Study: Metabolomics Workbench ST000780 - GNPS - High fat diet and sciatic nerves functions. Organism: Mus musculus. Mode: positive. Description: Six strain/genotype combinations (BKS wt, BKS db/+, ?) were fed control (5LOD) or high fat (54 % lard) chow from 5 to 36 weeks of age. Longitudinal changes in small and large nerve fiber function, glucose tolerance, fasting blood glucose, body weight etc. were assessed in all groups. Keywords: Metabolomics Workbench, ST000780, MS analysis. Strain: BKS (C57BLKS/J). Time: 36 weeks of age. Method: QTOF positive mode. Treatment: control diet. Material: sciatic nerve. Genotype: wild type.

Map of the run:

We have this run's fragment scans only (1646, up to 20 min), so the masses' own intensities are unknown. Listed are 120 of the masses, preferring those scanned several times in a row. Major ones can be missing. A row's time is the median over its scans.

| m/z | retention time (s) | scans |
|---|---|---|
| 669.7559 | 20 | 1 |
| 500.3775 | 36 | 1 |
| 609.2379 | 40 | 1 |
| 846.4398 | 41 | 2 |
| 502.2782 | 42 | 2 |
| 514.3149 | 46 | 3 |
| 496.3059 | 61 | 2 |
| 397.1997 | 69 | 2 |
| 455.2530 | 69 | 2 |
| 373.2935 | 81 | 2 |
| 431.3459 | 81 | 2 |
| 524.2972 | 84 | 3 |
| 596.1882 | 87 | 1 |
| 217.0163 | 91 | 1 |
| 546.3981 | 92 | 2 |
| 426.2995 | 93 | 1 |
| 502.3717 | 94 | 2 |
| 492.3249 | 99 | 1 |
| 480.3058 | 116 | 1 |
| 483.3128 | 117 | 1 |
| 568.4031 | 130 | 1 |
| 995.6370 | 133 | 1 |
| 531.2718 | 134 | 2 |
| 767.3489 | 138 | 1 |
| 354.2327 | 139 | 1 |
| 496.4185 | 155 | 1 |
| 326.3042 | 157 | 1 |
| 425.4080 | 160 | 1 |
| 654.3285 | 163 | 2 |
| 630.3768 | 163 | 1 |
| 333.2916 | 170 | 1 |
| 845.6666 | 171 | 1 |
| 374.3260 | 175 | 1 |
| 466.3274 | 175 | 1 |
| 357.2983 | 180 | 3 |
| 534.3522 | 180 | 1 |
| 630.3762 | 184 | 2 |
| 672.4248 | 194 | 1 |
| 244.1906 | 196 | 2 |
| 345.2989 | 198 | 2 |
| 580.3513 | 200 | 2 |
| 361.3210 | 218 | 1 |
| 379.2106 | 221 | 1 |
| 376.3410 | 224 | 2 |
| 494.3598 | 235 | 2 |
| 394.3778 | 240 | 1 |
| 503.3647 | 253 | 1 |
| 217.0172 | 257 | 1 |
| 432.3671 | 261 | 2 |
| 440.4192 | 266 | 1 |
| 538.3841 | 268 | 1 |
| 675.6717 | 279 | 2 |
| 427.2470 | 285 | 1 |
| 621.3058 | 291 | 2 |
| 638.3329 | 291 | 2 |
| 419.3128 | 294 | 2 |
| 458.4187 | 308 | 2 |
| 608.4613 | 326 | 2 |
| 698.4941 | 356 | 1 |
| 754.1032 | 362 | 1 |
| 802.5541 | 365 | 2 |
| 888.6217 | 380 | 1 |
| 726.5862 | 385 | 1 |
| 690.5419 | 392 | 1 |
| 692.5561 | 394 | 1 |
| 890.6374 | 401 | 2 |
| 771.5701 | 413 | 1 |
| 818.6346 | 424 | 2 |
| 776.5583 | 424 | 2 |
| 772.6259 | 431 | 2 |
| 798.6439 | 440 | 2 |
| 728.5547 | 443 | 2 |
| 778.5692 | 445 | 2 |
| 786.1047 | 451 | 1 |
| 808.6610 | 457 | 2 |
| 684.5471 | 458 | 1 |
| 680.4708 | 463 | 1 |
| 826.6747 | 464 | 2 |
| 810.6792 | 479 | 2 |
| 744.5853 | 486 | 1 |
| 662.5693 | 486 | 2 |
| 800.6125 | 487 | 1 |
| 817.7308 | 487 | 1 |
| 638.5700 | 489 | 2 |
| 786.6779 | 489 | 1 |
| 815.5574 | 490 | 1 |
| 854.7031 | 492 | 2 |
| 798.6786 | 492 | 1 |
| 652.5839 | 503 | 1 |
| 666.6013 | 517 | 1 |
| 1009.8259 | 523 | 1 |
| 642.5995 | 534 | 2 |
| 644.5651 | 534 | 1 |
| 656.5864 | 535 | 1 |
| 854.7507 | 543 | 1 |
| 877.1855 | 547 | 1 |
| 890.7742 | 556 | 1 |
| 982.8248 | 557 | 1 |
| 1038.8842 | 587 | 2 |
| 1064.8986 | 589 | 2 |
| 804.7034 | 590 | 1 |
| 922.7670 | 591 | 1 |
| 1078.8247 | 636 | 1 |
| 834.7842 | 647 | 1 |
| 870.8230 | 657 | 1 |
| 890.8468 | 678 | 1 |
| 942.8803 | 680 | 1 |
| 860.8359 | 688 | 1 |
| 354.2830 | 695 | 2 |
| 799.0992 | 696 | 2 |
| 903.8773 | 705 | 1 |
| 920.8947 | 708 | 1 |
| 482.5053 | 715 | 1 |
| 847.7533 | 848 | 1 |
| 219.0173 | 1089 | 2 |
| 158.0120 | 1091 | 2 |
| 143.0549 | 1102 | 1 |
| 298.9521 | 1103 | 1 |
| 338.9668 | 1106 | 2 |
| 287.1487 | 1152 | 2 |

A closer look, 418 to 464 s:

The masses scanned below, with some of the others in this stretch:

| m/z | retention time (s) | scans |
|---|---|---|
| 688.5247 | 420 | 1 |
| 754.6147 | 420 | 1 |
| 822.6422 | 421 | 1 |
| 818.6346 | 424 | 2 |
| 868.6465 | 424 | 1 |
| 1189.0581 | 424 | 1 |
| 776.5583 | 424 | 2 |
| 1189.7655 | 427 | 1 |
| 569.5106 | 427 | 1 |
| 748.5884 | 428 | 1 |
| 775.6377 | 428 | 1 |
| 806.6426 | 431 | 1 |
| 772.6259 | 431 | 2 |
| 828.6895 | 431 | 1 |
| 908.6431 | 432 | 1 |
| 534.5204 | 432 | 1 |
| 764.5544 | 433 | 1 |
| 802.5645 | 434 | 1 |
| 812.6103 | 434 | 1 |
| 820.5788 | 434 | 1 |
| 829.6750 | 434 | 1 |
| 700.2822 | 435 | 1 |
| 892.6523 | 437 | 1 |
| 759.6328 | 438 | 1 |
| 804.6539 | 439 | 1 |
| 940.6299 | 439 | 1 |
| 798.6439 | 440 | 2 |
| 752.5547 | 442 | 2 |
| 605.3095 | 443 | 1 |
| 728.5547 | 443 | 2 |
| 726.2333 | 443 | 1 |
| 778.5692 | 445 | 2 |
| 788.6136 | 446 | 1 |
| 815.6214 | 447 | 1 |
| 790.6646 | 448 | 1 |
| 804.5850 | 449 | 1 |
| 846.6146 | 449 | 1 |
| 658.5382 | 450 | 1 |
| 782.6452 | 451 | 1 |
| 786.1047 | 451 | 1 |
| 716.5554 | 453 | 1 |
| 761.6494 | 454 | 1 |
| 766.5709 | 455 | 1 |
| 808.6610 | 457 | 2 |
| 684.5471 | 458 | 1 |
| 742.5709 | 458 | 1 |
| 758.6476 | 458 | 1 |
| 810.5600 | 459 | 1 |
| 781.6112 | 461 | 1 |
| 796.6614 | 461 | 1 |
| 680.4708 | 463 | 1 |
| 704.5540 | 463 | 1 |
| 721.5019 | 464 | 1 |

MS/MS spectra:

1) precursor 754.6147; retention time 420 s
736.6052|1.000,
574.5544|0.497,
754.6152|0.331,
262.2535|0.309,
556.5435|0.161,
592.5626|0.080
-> A weak lead: HexCer 38:2;O2, C44H83NO8, [M+H]+. Estimated probability 0.65.
Peaks: m/z 754.6152 precursor | m/z 736.6052 C44H82NO7+ (H2O lost) | m/z 592.5626 C38H74NO3+ | m/z 574.5544 C38H72NO2+ | m/z 556.5435 C38H70NO+ | m/z 262.2535 C18H32N+

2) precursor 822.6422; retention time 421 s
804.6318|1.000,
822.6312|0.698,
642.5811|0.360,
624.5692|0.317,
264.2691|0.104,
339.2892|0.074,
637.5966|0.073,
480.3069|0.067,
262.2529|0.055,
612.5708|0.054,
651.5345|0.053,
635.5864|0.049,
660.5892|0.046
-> [M+H]+ of HexCer 42:4;O3, C48H87NO9. Estimated probability 0.98.
Peaks: m/z 804.6318 C48H86NO8+ (H2O lost) | m/z 660.5892 C42H78NO4+ | m/z 642.5811 C42H76NO3+ | m/z 637.5966 C44H77O2+ | m/z 624.5692 C42H74NO2+ | m/z 612.5708 C41H74NO2+ | m/z 339.2892 C21H39O3+ | m/z 264.2691 C18H34N+ | m/z 262.2529 C18H32N+

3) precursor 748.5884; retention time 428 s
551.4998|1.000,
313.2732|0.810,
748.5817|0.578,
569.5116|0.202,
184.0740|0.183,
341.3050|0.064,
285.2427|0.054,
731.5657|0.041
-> monogalactosyldiacylglycerol; MGDG 16:0_16:0; C41H78O10; [M+NH4]+.
Peaks: m/z 731.5657 C41H79O10+ (NH3 lost) | m/z 569.5116 C35H69O5+ | m/z 551.4998 C35H67O4+ | m/z 341.3050 C21H41O3+ | m/z 313.2732 C19H37O3+ | m/z 285.2427 C17H33O3+

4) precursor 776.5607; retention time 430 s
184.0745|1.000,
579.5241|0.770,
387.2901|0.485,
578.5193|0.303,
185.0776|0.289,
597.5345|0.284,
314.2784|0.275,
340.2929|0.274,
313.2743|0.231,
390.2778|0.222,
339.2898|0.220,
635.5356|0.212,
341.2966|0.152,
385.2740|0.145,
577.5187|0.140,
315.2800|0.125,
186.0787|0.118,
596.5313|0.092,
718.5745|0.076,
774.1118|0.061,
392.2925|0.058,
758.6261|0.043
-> Ion formula probably C45H79NO7P+. Estimated probability 0.85. Likely class: Glycerophospholipids.
Peaks: m/z 597.5345 C37H74O3P+ | m/z 577.5187 C37H69O4+ | m/z 387.2901 C25H39O3+ | m/z 339.2898 C21H39O3+ | m/z 313.2743 C19H37O3+

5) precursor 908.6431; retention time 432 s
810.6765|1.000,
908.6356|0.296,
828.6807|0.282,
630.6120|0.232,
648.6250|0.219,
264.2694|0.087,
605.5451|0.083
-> Likely formula C48H93NO12S ([M+H]+, ion C48H94NO12S+). Estimated probability 0.97. Likely class: Sphingolipids.
Peaks: m/z 810.6765 C48H92NO8+ (H2O4S lost) | m/z 264.2694 C18H34N+

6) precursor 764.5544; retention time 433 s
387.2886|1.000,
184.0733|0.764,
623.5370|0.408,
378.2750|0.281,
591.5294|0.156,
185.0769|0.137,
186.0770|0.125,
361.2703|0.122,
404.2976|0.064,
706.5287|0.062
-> Ion formula C44H79NO7P+; adduct and structure open. Estimated probability 0.99. Likely class: Glycerophospholipids.
Peaks: m/z 387.2886 C25H39O3+ | m/z 378.2750 C19H41NO4P+ | m/z 184.0733 C5H15NO4P+

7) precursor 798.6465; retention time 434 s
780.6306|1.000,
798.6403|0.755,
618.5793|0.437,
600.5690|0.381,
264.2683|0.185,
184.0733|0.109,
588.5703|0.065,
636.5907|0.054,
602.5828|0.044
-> Likely formula C46H87NO9 ([M+H]+, ion C46H88NO9+). Estimated probability 0.99. Likely class: Sphingolipids.
Peaks: m/z 798.6403 precursor | m/z 780.6306 C46H86NO8+ (H2O lost) | m/z 636.5907 C40H78NO4+ | m/z 618.5793 C40H76NO3+ | m/z 602.5828 C40H76NO2+ | m/z 588.5703 C39H74NO2+ | m/z 264.2683 C18H34N+

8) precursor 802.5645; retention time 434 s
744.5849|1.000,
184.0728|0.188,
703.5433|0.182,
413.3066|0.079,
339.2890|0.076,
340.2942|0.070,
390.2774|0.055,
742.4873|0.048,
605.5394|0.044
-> Ion formula C47H81NO7P+; adduct and structure open. Estimated probability 0.98. Likely class: Glycerophospholipids.
Peaks: m/z 703.5433 C43H76O5P+ (C4H5NO2 lost) | m/z 413.3066 C27H41O3+ | m/z 339.2890 C21H39O3+ | m/z 184.0728 C5H15NO4P+

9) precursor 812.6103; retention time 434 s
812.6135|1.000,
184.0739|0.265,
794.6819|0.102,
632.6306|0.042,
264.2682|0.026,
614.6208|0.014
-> [M+H]+ of PC 38:3, C46H86NO8P (rule-based lipid annotation).
Peaks: m/z 812.6135 precursor | m/z 614.6208 C42H80NO+ | m/z 264.2682 C18H34N+ | m/z 184.0739 C5H15NO4P+

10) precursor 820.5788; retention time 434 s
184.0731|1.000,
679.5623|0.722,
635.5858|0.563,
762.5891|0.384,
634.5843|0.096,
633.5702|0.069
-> Ion formula C47H83NO8P+; adduct and structure open. Estimated probability 0.94. Likely class: Glycerophospholipids.
Peaks: m/z 184.0731 C5H15NO4P+

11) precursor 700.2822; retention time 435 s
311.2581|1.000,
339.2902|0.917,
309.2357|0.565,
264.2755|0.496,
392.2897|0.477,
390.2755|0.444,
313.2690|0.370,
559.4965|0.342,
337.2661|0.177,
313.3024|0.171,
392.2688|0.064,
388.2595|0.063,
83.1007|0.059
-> Formula C36H40F3N3O8 ([M+H]+), rings plus double bonds: 17. No structure assigned.

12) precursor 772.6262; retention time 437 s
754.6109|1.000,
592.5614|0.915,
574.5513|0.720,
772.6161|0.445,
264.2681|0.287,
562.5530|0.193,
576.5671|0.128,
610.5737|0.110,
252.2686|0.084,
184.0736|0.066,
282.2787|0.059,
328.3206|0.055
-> Ion formula C44H86NO9+; adduct and structure open. Estimated probability 1.00. Likely class: Fatty Acyls.
Peaks: m/z 610.5737 C38H76NO4+ | m/z 576.5671 C38H74NO2+ | m/z 574.5513 C38H72NO2+ | m/z 562.5530 C37H72NO2+ | m/z 328.3206 C20H42NO2+ | m/z 282.2787 C18H36NO+ | m/z 264.2681 C18H34N+ | m/z 252.2686 C17H34N+

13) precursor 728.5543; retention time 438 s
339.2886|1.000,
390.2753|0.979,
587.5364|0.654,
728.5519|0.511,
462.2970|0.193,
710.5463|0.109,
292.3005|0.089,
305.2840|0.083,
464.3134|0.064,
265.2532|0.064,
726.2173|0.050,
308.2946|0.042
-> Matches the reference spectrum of PE O-36:3: C41H78NO7P, ion [M+H]+. Only the total of carbons and double bonds is known. Compound class: ether phosphatidylethanolamine.
Peaks: m/z 728.5519 precursor | m/z 587.5364 C39H71O3+ | m/z 462.2970 C23H45NO6P+ | m/z 390.2753 C20H41NO4P+ | m/z 339.2886 C21H39O3+ | m/z 308.2946 C20H38NO+ | m/z 305.2840 C21H37O+ | m/z 292.3005 C20H38N+ | m/z 265.2532 C18H33O+

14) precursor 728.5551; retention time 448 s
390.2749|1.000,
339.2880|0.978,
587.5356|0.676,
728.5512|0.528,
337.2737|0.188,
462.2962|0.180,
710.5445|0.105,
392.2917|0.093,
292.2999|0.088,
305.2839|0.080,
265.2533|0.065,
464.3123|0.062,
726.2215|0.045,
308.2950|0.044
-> [M+H]+ of C41H78NO7P. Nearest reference: PE O-36:3; the fit is partial. Class: ether phosphatidylethanolamine.
Peaks: m/z 728.5512 precursor | m/z 710.5445 C41H77NO6P+ (H2O lost) | m/z 464.3123 C23H47NO6P+ | m/z 462.2962 C23H45NO6P+ | m/z 390.2749 C20H41NO4P+ | m/z 339.2880 C21H39O3+ | m/z 308.2950 C20H38NO+ | m/z 305.2839 C21H37O+ | m/z 292.2999 C20H38N+ | m/z 265.2533 C18H33O+

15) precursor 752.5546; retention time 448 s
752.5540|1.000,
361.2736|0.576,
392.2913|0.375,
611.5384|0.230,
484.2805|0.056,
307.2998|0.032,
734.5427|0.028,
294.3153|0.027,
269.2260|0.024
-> [M+H]+ of PE O-38:5, C43H78NO7P. Estimated probability 0.99.
Peaks: m/z 752.5540 precursor | m/z 734.5427 C43H77NO6P+ (H2O lost) | m/z 611.5384 C41H71O3+ | m/z 484.2805 C25H43NO6P+ | m/z 392.2913 C20H43NO4P+ | m/z 361.2736 C23H37O3+ | m/z 307.2998 C21H39O+ | m/z 294.3153 C20H40N+ | m/z 269.2260 C20H29+

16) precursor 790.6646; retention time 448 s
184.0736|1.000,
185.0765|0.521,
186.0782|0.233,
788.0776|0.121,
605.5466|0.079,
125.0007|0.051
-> [M+H]+ of PC O-37:0, C45H92NO7P (rule-based lipid annotation). Only the total of carbons and double bonds is known.
Peaks: m/z 184.0736 C5H15NO4P+ | m/z 125.0007 C2H6O4P+

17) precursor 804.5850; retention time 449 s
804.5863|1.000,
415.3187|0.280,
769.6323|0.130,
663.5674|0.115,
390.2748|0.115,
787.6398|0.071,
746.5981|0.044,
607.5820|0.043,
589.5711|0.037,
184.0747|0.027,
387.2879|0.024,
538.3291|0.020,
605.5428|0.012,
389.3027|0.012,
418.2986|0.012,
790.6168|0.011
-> Ion formula C47H83NO7P+; adduct and structure open. Estimated probability 0.90. Likely class: Glycerophospholipids.
Peaks: m/z 804.5863 precursor | m/z 607.5820 C43H75O+ | m/z 538.3291 C29H49NO6P+ | m/z 415.3187 C27H43O3+ | m/z 390.2748 C20H41NO4P+ | m/z 389.3027 C25H41O3+ | m/z 387.2879 C25H39O3+

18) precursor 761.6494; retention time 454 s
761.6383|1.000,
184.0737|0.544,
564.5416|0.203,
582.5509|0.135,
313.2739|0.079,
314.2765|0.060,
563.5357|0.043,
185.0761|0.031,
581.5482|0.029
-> SM 38:0;O2, C43H89N2O6P, [M+H]+; sphingomyelin by its class-specific fragments.
Peaks: m/z 563.5357 C37H71O3+ | m/z 313.2739 C19H37O3+ | m/z 184.0737 C5H15NO4P+

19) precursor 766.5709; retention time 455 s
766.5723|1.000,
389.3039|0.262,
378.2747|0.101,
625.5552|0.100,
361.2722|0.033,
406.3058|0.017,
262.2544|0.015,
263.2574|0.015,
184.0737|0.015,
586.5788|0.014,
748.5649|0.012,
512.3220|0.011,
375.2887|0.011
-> Ion formula C44H81NO7P+; adduct and structure open. Estimated probability 0.99. Likely class: Glycerophospholipids.
Peaks: m/z 766.5723 precursor | m/z 748.5649 C44H79NO6P+ (H2O lost) | m/z 625.5552 C42H73O3+ | m/z 586.5788 C36H76NO4+ | m/z 406.3058 C21H45NO4P+ | m/z 389.3039 C25H41O3+ | m/z 378.2747 C19H41NO4P+ | m/z 375.2887 C24H39O3+ | m/z 361.2722 C23H37O3+ | m/z 262.2544 C18H32N+ | m/z 184.0737 C5H15NO4P+

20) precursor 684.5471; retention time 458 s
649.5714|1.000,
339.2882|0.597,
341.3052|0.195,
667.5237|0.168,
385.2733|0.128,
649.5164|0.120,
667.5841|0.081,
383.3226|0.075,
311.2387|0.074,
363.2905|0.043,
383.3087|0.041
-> Ion formula probably C43H74NO5+. This scan alone may not settle the call.

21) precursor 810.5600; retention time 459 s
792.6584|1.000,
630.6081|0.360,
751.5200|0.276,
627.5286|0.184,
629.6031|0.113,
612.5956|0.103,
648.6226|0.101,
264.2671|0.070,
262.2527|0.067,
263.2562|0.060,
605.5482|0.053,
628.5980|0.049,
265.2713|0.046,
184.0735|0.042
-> Ion formula probably C43H82NNaO9P+. This ion alone may not settle the call.

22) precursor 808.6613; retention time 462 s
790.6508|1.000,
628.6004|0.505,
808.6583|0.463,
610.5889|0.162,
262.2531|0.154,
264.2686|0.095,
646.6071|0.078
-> Likely formula C48H89NO8 ([M+H]+, ion C48H90NO8+). Estimated probability 0.99. Likely class: Sphingolipids.
Peaks: m/z 808.6583 precursor | m/z 790.6508 C48H88NO7+ (H2O lost) | m/z 628.6004 C42H78NO2+ | m/z 264.2686 C18H34N+ | m/z 262.2531 C18H32N+

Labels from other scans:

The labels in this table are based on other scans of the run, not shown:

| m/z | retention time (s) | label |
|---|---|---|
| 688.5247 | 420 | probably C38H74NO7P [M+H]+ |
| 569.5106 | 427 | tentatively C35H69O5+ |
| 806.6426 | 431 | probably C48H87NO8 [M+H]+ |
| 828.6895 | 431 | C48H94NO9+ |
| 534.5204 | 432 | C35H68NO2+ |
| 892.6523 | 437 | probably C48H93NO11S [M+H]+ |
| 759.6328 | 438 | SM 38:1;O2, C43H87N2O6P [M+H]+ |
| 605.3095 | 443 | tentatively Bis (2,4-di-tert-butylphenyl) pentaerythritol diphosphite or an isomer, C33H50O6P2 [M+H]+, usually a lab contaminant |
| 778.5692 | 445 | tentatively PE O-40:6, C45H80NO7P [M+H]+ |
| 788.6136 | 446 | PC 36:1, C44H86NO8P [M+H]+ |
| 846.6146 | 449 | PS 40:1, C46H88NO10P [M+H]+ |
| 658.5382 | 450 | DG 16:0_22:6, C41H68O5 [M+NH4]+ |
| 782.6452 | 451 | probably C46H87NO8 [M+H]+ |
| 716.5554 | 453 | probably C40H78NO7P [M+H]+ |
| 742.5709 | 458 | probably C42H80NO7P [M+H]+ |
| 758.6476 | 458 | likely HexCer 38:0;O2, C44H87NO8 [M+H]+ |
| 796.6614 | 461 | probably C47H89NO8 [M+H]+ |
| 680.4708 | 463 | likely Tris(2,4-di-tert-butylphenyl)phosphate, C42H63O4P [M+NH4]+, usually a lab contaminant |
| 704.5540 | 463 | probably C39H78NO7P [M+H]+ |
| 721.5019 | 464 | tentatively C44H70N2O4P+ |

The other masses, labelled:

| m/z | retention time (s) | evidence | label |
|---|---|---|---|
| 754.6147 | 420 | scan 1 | tentatively HexCer 38:2;O2, C44H83NO8 [M+H]+ |
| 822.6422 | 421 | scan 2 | HexCer 42:4;O3, C48H87NO9 [M+H]+ |
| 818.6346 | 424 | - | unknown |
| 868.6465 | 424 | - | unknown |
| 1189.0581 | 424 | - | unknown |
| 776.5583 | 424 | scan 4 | tentatively C45H79NO7P+ |
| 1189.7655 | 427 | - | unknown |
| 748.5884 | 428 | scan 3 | MGDG 16:0_16:0, C41H78O10 [M+NH4]+ |
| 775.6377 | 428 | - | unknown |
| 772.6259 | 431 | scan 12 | C44H86NO9+ |
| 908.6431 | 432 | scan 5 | probably C48H93NO12S [M+H]+ |
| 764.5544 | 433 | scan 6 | C44H79NO7P+ |
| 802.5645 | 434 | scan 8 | C47H81NO7P+ |
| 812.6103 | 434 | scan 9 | PC 38:3, C46H86NO8P [M+H]+ |
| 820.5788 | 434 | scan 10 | C47H83NO8P+ |
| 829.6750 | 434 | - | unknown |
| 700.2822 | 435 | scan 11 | probably C36H40F3N3O8 [M+H]+ |
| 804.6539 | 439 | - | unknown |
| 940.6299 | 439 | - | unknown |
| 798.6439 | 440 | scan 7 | probably C46H87NO9 [M+H]+ |
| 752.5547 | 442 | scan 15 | PE O-38:5, C43H78NO7P [M+H]+ |
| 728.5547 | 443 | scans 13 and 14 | putatively PE O-36:3, C41H78NO7P [M+H]+ |
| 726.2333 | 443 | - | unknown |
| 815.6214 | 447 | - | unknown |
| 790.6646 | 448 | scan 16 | PC O-37:0, C45H92NO7P [M+H]+ |
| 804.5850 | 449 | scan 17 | C47H83NO7P+ |
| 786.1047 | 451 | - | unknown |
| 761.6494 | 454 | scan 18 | SM 38:0;O2, C43H89N2O6P [M+H]+ |
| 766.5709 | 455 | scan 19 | C44H81NO7P+ |
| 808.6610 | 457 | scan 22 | probably C48H89NO8 [M+H]+ |
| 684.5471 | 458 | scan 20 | tentatively C43H74NO5+ |
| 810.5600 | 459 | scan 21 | tentatively C43H82NNaO9P+ |
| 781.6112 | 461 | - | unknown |